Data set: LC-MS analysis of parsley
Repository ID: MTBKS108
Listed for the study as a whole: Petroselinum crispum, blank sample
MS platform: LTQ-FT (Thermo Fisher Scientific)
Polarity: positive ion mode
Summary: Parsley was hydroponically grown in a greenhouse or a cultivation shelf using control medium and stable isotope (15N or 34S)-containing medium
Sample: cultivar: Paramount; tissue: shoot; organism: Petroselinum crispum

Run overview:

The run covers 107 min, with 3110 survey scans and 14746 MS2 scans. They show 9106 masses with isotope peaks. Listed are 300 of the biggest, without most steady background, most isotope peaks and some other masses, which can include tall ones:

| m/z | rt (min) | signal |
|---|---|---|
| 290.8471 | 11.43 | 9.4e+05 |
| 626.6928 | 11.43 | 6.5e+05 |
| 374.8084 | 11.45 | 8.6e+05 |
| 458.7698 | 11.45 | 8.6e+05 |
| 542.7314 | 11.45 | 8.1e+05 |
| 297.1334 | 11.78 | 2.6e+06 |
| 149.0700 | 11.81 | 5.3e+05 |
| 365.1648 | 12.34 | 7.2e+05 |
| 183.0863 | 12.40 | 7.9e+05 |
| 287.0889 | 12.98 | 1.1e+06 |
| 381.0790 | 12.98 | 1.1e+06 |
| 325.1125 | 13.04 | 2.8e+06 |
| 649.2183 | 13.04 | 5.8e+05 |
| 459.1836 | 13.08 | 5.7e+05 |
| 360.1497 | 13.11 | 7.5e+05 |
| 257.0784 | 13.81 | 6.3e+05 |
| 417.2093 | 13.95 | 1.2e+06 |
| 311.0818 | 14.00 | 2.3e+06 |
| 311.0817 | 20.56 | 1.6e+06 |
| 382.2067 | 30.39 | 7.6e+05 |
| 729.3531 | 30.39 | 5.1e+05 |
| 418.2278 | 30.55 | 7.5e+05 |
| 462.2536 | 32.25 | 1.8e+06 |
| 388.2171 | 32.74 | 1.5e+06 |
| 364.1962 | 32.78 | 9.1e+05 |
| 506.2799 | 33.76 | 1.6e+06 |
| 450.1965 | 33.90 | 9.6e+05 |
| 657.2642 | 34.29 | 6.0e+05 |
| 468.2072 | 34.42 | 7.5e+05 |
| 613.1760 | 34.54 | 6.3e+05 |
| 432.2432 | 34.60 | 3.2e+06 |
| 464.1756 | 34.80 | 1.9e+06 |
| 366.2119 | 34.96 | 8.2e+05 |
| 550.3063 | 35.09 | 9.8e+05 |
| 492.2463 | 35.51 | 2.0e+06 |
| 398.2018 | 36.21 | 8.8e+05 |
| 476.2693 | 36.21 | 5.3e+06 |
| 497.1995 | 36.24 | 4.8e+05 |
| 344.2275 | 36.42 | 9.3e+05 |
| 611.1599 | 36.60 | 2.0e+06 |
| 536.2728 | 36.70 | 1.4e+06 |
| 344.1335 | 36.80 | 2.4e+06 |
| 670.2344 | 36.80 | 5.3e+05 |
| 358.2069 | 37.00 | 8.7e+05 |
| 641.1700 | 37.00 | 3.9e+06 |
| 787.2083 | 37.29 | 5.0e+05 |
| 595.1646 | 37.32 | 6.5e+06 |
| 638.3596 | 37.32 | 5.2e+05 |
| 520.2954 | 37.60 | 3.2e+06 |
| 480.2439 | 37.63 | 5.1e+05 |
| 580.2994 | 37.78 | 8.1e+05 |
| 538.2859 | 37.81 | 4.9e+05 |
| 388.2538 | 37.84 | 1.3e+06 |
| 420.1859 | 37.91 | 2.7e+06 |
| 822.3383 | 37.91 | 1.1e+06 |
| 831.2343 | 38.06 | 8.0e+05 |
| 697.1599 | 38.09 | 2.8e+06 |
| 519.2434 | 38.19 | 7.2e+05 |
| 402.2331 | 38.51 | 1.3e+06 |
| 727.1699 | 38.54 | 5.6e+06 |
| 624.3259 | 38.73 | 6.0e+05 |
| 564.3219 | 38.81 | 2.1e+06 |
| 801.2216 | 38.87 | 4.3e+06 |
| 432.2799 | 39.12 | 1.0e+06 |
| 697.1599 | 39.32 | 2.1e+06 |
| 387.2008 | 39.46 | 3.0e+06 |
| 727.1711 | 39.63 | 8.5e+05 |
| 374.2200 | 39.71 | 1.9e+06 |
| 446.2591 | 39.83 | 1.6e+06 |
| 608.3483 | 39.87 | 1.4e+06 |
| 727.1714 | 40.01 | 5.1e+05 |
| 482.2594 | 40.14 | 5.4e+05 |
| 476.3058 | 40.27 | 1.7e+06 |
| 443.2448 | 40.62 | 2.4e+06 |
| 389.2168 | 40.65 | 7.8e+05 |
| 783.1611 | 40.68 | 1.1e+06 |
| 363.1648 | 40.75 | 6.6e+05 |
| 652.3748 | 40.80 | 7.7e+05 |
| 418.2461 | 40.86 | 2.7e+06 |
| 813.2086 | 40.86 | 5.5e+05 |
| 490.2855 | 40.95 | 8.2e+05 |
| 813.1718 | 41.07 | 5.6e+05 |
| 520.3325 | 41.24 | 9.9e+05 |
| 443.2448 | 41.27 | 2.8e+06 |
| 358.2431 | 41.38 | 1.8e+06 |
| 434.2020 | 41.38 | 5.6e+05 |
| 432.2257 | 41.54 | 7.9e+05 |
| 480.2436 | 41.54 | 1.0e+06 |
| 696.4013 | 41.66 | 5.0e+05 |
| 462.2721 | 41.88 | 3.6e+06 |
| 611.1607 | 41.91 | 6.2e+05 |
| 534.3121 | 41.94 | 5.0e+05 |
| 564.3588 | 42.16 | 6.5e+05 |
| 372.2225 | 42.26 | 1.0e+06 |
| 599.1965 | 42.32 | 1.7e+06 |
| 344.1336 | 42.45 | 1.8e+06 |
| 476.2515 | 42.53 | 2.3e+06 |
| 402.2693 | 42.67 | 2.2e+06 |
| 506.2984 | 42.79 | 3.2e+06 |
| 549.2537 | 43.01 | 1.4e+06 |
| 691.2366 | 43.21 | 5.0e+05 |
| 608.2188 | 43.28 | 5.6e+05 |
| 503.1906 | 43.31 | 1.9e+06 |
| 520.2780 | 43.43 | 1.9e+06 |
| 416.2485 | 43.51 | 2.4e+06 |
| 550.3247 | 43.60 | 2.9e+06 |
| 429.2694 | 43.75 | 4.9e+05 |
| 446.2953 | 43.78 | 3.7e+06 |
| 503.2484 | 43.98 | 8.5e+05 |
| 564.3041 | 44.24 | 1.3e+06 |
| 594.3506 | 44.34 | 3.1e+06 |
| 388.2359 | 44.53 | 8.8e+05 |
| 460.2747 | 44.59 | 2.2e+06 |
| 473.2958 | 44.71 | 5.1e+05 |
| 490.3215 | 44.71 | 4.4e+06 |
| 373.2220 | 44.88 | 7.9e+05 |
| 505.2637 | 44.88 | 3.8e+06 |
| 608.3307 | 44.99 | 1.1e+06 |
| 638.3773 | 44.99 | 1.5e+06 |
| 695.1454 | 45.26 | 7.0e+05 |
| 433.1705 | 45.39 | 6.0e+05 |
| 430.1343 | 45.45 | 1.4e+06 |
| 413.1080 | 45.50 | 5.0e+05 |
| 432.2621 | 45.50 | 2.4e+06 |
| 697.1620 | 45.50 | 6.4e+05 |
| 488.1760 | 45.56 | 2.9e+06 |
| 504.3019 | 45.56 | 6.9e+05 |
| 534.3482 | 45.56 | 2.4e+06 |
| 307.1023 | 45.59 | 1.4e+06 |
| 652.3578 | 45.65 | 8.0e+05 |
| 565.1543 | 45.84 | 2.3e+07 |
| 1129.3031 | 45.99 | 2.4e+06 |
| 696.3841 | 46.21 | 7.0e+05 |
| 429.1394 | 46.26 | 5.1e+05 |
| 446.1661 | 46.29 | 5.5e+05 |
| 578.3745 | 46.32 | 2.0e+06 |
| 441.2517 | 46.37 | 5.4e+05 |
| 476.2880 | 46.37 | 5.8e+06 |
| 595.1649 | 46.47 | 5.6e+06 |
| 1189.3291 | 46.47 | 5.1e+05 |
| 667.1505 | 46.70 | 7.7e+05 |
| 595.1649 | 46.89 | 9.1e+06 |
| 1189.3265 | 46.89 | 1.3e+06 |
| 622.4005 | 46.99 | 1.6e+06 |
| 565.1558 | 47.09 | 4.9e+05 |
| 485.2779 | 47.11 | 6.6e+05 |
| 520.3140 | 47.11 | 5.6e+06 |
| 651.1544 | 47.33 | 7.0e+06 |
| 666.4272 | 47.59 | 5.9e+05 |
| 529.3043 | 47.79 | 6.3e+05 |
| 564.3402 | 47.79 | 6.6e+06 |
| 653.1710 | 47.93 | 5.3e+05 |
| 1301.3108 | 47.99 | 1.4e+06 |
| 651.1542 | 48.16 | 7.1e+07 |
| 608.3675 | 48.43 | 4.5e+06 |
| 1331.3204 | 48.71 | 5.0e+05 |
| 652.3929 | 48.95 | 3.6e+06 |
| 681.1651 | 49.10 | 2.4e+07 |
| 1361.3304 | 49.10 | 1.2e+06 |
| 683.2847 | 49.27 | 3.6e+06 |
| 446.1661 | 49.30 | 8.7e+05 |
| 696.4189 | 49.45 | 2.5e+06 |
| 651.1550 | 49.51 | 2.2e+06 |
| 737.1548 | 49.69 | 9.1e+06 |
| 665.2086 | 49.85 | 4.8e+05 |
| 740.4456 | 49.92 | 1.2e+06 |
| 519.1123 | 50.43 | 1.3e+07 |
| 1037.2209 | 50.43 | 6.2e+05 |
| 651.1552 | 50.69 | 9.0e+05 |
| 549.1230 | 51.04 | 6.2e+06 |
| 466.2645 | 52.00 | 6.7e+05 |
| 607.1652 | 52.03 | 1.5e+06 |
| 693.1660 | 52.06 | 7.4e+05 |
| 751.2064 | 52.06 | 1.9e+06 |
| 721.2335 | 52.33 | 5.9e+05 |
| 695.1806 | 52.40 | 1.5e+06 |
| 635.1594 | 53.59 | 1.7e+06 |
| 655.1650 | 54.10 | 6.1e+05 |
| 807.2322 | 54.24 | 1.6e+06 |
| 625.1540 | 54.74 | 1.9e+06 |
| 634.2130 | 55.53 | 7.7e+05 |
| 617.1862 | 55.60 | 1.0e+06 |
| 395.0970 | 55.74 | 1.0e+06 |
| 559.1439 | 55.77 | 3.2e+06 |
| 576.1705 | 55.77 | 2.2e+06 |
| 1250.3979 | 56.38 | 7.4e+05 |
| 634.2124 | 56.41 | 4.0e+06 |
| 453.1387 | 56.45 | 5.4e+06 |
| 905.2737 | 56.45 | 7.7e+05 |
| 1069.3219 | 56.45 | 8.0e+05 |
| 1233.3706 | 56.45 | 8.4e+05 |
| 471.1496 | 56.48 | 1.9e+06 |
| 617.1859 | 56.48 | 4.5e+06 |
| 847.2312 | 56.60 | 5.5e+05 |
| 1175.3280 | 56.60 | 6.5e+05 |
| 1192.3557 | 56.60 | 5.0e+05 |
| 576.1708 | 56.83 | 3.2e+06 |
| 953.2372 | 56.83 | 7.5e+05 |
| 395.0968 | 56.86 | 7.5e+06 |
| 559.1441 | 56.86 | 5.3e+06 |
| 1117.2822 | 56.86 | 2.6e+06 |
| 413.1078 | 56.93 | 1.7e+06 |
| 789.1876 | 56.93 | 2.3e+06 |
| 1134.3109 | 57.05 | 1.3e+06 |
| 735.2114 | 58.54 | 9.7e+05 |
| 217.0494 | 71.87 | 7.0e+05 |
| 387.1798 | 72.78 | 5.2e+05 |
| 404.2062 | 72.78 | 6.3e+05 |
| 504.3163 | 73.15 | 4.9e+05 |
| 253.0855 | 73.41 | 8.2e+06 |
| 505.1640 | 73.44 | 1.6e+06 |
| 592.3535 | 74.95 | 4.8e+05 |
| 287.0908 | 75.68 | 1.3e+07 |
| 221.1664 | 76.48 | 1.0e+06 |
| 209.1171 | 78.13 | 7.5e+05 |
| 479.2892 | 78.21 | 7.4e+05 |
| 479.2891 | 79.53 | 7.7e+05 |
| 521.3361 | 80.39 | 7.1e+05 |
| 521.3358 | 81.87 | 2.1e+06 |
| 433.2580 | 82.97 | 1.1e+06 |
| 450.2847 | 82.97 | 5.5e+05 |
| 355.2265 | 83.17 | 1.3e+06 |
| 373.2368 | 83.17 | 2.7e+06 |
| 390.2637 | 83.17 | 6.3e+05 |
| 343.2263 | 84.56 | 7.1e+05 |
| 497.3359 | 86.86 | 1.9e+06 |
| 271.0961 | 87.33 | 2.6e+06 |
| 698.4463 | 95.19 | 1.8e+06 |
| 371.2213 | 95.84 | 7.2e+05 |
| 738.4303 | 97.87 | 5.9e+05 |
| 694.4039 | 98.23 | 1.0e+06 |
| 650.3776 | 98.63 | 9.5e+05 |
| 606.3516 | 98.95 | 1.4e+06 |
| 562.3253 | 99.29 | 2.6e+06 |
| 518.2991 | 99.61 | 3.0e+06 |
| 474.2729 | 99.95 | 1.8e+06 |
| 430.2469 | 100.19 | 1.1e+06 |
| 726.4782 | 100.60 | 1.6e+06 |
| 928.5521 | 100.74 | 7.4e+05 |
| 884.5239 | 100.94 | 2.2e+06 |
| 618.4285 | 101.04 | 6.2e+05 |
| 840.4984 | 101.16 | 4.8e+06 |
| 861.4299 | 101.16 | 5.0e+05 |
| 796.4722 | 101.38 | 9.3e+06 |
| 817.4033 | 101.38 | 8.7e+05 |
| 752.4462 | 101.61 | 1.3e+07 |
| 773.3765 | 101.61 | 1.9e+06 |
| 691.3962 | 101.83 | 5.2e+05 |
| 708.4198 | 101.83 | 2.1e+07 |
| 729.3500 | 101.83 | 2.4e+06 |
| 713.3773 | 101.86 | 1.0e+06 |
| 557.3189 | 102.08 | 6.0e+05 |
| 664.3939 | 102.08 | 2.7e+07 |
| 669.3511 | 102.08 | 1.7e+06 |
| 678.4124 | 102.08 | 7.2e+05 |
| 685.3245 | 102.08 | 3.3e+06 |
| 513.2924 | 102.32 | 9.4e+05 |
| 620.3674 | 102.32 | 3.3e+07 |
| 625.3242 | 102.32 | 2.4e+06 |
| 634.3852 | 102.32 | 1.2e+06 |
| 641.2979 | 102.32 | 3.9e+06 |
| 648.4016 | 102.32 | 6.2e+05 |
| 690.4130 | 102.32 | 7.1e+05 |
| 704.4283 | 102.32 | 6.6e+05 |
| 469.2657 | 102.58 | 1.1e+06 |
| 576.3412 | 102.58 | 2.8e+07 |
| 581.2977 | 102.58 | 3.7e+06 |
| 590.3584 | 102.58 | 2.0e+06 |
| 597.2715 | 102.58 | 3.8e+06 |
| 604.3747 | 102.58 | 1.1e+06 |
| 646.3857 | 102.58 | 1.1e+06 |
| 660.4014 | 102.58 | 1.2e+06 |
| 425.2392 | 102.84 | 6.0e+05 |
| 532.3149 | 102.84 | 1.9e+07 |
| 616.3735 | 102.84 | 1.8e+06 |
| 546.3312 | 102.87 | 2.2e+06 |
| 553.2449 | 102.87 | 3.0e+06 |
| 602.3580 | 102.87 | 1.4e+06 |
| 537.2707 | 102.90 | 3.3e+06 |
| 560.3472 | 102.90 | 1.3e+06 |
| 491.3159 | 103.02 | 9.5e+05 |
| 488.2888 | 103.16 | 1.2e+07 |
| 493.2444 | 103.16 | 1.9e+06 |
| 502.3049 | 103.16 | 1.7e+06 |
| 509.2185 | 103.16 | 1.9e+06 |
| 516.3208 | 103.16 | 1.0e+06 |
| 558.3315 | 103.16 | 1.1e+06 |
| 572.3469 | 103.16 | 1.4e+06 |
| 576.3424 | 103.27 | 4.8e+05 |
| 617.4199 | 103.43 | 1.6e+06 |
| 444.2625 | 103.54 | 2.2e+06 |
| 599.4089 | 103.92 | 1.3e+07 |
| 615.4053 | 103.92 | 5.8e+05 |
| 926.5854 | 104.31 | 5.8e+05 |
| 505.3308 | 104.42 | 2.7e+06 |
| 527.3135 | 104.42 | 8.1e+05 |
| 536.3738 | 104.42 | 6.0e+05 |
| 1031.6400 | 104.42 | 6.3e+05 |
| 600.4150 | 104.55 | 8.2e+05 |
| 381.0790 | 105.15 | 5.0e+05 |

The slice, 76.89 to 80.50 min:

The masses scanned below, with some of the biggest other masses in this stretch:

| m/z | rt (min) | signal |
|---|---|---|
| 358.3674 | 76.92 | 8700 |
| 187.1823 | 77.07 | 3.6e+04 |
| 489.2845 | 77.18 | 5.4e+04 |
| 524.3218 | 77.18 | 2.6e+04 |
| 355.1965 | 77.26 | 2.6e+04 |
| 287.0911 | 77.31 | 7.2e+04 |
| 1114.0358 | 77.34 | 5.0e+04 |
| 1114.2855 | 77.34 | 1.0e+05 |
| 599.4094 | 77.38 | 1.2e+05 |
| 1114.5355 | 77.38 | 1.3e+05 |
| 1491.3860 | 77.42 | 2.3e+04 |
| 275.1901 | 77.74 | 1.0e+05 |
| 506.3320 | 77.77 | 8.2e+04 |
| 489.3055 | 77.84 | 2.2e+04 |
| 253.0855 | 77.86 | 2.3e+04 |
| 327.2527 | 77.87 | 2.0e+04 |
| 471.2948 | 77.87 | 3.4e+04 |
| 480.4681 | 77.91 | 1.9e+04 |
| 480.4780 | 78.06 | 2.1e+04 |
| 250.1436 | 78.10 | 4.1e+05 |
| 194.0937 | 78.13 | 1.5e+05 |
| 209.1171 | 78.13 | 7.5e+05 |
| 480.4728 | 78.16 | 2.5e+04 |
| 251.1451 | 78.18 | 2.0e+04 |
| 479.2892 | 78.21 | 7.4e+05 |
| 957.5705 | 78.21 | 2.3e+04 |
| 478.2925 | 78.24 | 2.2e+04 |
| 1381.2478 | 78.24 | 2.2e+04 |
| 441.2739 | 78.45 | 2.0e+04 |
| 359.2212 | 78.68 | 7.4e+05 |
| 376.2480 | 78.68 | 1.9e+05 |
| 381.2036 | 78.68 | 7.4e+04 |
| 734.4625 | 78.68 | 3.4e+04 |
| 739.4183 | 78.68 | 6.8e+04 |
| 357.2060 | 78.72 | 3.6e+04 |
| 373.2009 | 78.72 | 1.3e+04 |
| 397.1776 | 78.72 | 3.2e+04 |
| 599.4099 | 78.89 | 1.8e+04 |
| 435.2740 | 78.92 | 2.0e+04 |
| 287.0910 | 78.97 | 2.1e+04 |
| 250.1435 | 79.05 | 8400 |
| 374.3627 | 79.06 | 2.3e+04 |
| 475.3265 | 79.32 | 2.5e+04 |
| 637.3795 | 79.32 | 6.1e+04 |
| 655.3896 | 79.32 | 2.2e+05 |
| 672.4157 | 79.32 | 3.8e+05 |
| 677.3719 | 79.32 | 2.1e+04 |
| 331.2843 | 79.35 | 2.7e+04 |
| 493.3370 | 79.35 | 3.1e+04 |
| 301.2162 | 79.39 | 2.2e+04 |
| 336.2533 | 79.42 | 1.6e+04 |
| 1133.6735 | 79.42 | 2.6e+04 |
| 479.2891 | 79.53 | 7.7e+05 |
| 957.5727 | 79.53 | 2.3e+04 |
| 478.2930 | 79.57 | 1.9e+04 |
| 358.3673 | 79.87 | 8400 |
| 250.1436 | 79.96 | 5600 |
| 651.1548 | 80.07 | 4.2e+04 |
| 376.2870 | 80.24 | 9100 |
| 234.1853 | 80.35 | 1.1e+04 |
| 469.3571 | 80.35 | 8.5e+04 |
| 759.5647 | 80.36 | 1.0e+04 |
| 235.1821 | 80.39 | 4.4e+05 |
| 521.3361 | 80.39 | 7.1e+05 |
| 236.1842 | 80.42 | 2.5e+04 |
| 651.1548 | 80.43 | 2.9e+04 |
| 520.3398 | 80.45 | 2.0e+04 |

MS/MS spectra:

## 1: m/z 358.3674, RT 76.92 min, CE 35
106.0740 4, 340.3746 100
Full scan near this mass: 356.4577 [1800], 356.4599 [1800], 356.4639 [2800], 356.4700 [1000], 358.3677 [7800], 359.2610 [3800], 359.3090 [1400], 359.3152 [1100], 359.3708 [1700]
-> Ion formula probably C22H48NO2+. Some main peaks are unassigned, so the spectrum may be mixed.

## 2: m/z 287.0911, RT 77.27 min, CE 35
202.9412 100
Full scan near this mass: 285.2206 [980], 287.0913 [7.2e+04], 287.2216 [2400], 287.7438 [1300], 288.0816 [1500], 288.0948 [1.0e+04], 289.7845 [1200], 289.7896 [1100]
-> Ion formula probably C16H15O5+. A better scan would help confirm this. Some main peaks are unassigned, so the spectrum may be mixed.

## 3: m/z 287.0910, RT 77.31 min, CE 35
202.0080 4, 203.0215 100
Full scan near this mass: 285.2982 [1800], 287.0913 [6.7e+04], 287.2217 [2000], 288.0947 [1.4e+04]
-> Ion formula probably C16H15O5+. A better scan would help confirm this. Some main peaks are unassigned, so the spectrum may be mixed.

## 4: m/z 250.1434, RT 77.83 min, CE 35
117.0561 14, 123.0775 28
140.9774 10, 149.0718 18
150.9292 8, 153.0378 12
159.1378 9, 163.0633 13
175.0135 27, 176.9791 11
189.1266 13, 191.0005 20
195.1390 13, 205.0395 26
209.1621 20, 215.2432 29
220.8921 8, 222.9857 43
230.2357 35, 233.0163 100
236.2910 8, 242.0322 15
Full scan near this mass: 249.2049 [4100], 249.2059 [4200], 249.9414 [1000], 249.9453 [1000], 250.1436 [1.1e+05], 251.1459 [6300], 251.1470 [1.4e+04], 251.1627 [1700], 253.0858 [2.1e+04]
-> Ion formula probably C14H20NO3+. Some main peaks are unassigned, so the spectrum may be mixed.

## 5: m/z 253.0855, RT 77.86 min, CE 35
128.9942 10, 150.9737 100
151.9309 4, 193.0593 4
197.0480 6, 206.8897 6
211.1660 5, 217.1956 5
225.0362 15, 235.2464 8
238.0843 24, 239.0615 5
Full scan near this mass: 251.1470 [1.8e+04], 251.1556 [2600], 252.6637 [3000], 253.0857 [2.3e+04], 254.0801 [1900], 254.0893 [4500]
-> Ion formula probably C16H13O3+. A better scan would help confirm this. Some main peaks are unassigned, so the spectrum may be mixed.

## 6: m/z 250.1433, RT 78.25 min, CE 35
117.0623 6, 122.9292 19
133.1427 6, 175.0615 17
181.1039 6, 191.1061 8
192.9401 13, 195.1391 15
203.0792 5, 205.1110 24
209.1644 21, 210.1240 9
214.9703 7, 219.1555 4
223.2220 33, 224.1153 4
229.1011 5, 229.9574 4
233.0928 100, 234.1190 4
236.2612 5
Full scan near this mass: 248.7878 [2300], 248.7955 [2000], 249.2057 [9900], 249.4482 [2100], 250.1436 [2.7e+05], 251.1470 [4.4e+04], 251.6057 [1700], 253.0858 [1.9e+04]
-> Ion formula probably C14H20NO3+. Some main peaks are unassigned, so the spectrum may be mixed.

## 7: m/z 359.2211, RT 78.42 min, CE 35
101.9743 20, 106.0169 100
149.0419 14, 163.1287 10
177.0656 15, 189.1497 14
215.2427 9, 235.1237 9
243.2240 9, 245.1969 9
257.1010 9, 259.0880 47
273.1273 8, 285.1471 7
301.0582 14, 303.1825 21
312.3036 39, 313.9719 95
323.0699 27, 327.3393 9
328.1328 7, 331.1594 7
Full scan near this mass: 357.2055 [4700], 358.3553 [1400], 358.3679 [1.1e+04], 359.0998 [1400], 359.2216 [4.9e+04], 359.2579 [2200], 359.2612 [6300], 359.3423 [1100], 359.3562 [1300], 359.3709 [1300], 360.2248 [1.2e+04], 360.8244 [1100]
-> Ion formula probably C22H31O4+. A better scan would help confirm this. Some main peaks are unassigned, so the spectrum may be mixed.

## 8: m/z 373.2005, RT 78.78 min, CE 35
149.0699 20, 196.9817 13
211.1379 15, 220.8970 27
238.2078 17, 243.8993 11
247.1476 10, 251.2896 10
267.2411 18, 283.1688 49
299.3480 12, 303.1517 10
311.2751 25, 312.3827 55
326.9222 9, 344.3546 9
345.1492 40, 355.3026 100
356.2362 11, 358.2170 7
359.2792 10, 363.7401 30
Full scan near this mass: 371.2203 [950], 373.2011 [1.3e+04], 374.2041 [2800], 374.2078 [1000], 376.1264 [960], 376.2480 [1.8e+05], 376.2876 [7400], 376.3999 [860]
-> Ion formula probably C22H29O5+. Some main peaks are unassigned, so the spectrum may be mixed.

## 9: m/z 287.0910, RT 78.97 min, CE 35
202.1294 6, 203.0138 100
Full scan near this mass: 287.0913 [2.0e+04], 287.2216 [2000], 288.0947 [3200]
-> Ion formula probably C16H15O5+. Estimated probability 0.88. Likely class: Coumarins and derivatives. A better scan would help confirm this.
Ranked candidates for C16H14O5 [M+H]+: 25% Oxypeucedanin, CC1(C)OC1COc1c2ccoc2cc2oc(=O)ccc12; 5% Heraclenin, CC1(C)OC1COc1c2occc2cc2ccc(=O)oc12; 4% Pabulenol, C=C(C)C(O)COc1c2ccoc2cc2oc(=O)ccc12; 66% other

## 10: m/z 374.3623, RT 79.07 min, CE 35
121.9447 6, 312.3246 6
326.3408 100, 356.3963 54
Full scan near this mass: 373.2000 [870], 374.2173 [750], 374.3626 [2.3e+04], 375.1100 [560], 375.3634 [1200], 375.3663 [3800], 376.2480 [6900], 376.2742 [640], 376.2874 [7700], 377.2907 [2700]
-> Ion formula probably C22H48NO3+. Estimated probability 0.85.
Peak assignments: 326.3408 C21H44NO+ (loss of CH4O2)

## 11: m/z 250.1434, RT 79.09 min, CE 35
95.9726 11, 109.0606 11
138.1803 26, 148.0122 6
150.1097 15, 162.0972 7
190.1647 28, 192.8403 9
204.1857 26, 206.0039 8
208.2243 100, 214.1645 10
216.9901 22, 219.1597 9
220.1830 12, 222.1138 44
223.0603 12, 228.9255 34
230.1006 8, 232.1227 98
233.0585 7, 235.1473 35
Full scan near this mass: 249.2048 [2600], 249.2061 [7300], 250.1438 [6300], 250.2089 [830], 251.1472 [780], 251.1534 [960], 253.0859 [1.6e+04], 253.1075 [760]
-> Ion formula probably C14H20NO3+. Some main peaks are unassigned, so the spectrum may be mixed.

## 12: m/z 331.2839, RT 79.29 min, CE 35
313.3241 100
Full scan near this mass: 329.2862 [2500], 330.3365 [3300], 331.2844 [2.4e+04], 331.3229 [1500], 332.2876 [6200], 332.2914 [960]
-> Ion formula probably C19H39O4+. A better scan would help confirm this. Some main peaks are unassigned, so the spectrum may be mixed.

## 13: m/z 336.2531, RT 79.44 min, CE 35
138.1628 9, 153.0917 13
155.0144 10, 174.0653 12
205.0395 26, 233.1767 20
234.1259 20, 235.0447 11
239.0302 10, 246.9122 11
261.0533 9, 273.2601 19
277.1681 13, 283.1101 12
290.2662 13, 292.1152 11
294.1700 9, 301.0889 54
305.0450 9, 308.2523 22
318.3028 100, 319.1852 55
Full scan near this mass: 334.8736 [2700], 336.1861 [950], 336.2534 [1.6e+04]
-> Ion formula probably C20H34NO3+. Some main peaks are unassigned, so the spectrum may be mixed.

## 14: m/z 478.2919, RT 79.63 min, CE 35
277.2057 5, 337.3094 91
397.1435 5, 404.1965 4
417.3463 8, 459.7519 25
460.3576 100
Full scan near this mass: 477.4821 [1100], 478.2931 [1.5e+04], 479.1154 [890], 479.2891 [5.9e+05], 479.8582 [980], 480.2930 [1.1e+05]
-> Ion formula probably C23H45NO7P+. A better scan would help confirm this. Some main peaks are unassigned, so the spectrum may be mixed.

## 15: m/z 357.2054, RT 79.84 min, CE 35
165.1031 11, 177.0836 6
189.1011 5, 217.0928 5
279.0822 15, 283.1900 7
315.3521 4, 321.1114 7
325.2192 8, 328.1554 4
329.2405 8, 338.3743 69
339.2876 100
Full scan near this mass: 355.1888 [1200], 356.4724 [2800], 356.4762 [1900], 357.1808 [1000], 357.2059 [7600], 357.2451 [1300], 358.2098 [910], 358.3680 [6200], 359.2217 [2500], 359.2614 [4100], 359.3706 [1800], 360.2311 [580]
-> Ion formula probably C22H29O4+. This ion alone may not settle the call. Some main peaks are unassigned, so the spectrum may be mixed.

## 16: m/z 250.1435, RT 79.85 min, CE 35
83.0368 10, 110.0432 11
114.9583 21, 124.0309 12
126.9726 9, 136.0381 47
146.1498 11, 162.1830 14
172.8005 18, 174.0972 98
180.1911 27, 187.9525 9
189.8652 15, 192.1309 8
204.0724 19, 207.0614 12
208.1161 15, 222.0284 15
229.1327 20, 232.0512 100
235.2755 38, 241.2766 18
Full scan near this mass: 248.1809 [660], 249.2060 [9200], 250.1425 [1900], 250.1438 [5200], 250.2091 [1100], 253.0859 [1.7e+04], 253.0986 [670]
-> Ion formula probably C14H20NO3+. Some main peaks are unassigned, so the spectrum may be mixed.

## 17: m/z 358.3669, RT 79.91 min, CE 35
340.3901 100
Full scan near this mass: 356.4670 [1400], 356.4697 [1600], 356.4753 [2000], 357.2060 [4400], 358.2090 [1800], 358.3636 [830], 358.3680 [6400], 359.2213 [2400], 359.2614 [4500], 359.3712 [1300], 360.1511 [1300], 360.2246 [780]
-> Ion formula probably C22H48NO2+. A better scan would help confirm this. Some main peaks are unassigned, so the spectrum may be mixed.

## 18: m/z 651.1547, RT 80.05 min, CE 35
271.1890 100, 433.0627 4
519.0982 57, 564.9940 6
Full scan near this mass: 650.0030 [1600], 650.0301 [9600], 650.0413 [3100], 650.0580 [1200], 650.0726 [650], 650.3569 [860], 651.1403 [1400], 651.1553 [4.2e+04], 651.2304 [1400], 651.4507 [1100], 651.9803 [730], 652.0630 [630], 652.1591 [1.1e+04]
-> Candidate ion formulas, none certain: C23H32N4O16P+, score 0.18.

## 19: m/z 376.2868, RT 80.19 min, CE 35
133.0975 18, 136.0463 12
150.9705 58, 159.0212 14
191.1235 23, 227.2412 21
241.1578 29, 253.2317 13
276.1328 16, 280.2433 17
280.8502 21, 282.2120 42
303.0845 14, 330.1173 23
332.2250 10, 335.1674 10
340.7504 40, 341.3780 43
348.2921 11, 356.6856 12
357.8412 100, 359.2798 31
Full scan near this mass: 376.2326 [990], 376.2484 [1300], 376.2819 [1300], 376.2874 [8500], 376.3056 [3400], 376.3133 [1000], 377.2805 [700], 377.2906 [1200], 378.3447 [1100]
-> Precursor loses CO to 348.2921.

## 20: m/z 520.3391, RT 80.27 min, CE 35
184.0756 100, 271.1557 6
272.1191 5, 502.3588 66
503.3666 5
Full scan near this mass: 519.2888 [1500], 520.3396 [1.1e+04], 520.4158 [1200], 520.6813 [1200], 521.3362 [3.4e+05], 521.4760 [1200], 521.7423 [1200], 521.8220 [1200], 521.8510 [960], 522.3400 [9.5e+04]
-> Tentatively the lipid LPC 18:2 (C26H50NO7P, [M+H]+). Estimated probability 0.69.
Peak assignments: 184.0756 C12H10NO+

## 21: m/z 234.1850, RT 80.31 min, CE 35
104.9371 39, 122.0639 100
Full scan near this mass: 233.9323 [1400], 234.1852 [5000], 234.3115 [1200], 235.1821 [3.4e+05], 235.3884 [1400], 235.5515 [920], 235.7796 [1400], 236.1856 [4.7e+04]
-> Ion formula probably C15H24NO+. Some main peaks are unassigned, so the spectrum may be mixed.

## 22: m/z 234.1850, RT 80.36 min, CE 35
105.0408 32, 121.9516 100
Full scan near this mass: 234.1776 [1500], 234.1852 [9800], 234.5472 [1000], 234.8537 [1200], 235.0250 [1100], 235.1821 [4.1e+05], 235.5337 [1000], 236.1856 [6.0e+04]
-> Ion formula probably C15H24NO+. A better scan would help confirm this. Some main peaks are unassigned, so the spectrum may be mixed.

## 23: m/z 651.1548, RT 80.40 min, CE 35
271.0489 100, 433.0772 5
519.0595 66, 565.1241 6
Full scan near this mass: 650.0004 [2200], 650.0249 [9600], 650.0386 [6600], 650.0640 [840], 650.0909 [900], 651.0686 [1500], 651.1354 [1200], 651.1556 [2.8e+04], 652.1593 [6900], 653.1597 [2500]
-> Ion formula C29H31O17+; adduct and structure open. A better scan would help confirm this. Some main peaks are unassigned, so the spectrum may be mixed.

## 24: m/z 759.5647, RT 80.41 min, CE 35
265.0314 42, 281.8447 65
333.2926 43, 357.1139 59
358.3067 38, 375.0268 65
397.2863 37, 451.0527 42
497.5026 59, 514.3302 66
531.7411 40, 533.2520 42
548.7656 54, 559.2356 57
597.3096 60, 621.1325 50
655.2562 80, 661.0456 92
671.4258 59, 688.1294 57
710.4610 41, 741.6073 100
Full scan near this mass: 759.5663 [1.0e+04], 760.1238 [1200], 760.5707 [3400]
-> Ion formula probably C41H80N2O8P+. Some main peaks are unassigned, so the spectrum may be mixed.

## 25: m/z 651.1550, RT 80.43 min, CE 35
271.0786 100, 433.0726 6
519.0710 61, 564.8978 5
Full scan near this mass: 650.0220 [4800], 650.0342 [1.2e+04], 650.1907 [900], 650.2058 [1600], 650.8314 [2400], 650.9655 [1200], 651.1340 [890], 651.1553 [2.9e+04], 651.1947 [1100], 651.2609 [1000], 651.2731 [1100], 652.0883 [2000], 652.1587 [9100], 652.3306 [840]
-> Ion formula C29H31O17+; adduct and structure open. A better scan would help confirm this.

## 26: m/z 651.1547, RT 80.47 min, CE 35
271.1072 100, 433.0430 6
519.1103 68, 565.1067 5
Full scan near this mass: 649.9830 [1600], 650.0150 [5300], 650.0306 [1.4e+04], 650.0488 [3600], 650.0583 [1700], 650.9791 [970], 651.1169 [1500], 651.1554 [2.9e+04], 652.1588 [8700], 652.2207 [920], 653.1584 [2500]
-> Ion formula C29H31O17+; adduct and structure open. A better scan would help confirm this. Some main peaks are unassigned, so the spectrum may be mixed.

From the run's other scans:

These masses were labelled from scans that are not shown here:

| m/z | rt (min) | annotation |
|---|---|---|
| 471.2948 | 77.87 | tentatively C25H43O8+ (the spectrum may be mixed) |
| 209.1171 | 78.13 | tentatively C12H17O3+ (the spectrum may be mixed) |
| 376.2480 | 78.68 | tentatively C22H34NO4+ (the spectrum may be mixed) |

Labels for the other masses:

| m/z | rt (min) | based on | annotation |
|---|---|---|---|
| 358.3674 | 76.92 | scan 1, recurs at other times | tentatively C22H48NO2+ (the spectrum may be mixed) (perhaps background, or a peak's tail) |
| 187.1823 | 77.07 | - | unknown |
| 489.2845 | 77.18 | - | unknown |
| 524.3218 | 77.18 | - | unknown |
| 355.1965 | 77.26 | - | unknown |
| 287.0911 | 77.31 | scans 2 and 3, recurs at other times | tentatively C16H15O5+ (the spectrum may be mixed) (perhaps background, or a peak's tail) |
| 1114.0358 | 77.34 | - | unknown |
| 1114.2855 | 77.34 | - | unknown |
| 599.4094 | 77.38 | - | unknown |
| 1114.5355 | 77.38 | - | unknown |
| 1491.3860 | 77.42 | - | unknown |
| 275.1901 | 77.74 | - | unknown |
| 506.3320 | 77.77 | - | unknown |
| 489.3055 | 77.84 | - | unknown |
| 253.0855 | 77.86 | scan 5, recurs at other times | tentatively C16H13O3+ (the spectrum may be mixed) (perhaps background, or a peak's tail) |
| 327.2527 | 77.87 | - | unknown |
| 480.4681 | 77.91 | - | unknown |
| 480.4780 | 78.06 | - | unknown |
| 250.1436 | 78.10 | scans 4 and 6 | tentatively C14H20NO3+ (the spectrum may be mixed) |
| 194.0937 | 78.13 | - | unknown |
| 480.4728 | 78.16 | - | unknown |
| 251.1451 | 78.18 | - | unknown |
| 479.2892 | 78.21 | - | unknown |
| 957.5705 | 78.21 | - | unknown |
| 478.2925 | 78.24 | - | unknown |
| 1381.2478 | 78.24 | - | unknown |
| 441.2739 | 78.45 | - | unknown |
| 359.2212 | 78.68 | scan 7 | tentatively C22H31O4+ (the spectrum may be mixed), which with 381.2036, 397.1776, 739.4183 and 734.4625 fits [M+H]+ of C22H30O4 |
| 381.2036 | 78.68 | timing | probably [M+Na]+ of the molecule that gives 359.2212 (tentatively C22H30O4) |
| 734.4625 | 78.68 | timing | probably [2M+NH4]+ of the molecule that gives 359.2212 (tentatively C22H30O4) |
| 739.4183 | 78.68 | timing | probably [2M+Na]+ of the molecule that gives 359.2212 (tentatively C22H30O4) |
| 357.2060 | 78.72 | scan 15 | tentatively C22H29O4+ (the spectrum may be mixed) |
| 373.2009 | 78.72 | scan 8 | tentatively C22H29O5+ (the spectrum may be mixed) |
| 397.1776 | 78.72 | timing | probably [M+K]+ of the molecule that gives 359.2212 (tentatively C22H30O4) |
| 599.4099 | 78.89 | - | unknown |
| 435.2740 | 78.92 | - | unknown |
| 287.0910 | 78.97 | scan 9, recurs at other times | tentatively C16H15O5+ (perhaps background, or a peak's tail) |
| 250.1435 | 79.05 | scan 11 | tentatively C14H20NO3+ (the spectrum may be mixed) |
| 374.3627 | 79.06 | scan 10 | tentatively C22H48NO3+ |
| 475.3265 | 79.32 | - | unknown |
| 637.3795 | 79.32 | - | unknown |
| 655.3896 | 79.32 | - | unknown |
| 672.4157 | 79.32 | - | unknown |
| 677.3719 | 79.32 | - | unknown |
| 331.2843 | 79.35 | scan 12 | tentatively C19H39O4+ (the spectrum may be mixed) |
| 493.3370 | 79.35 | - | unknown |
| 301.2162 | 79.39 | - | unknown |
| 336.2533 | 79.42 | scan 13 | tentatively C20H34NO3+ (the spectrum may be mixed) |
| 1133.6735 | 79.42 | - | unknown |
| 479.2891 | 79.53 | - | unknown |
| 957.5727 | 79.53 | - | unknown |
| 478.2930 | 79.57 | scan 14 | tentatively C23H45NO7P+ (the spectrum may be mixed) |
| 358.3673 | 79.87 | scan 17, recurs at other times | tentatively C22H48NO2+ (the spectrum may be mixed) (perhaps background, or a peak's tail) |
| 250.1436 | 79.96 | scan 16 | tentatively C14H20NO3+ (the spectrum may be mixed) |
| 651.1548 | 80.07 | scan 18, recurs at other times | unknown (perhaps background, or a peak's tail) |
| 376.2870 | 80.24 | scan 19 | unknown |
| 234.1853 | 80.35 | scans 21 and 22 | tentatively C15H24NO+ (the spectrum may be mixed) |
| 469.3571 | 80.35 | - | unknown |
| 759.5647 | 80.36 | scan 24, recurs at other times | tentatively C41H80N2O8P+ (the spectrum may be mixed) (perhaps background, or a peak's tail) |
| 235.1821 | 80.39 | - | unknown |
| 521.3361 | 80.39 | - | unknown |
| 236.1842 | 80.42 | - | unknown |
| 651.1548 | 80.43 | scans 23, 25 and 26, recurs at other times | probably C29H31O17+ (the spectrum may be mixed) (perhaps background, or a peak's tail) |
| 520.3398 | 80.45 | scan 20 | tentatively LPC 18:2, C26H50NO7P [M+H]+ |

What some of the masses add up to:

- At 78.68 min, 5 masses probably come from one molecule, C22H30O4: 359.2212 [M+H]+, 381.2036 [M+Na]+, 397.1776 [M+K]+, 739.4183 [2M+Na]+ and 734.4625 [2M+NH4]+.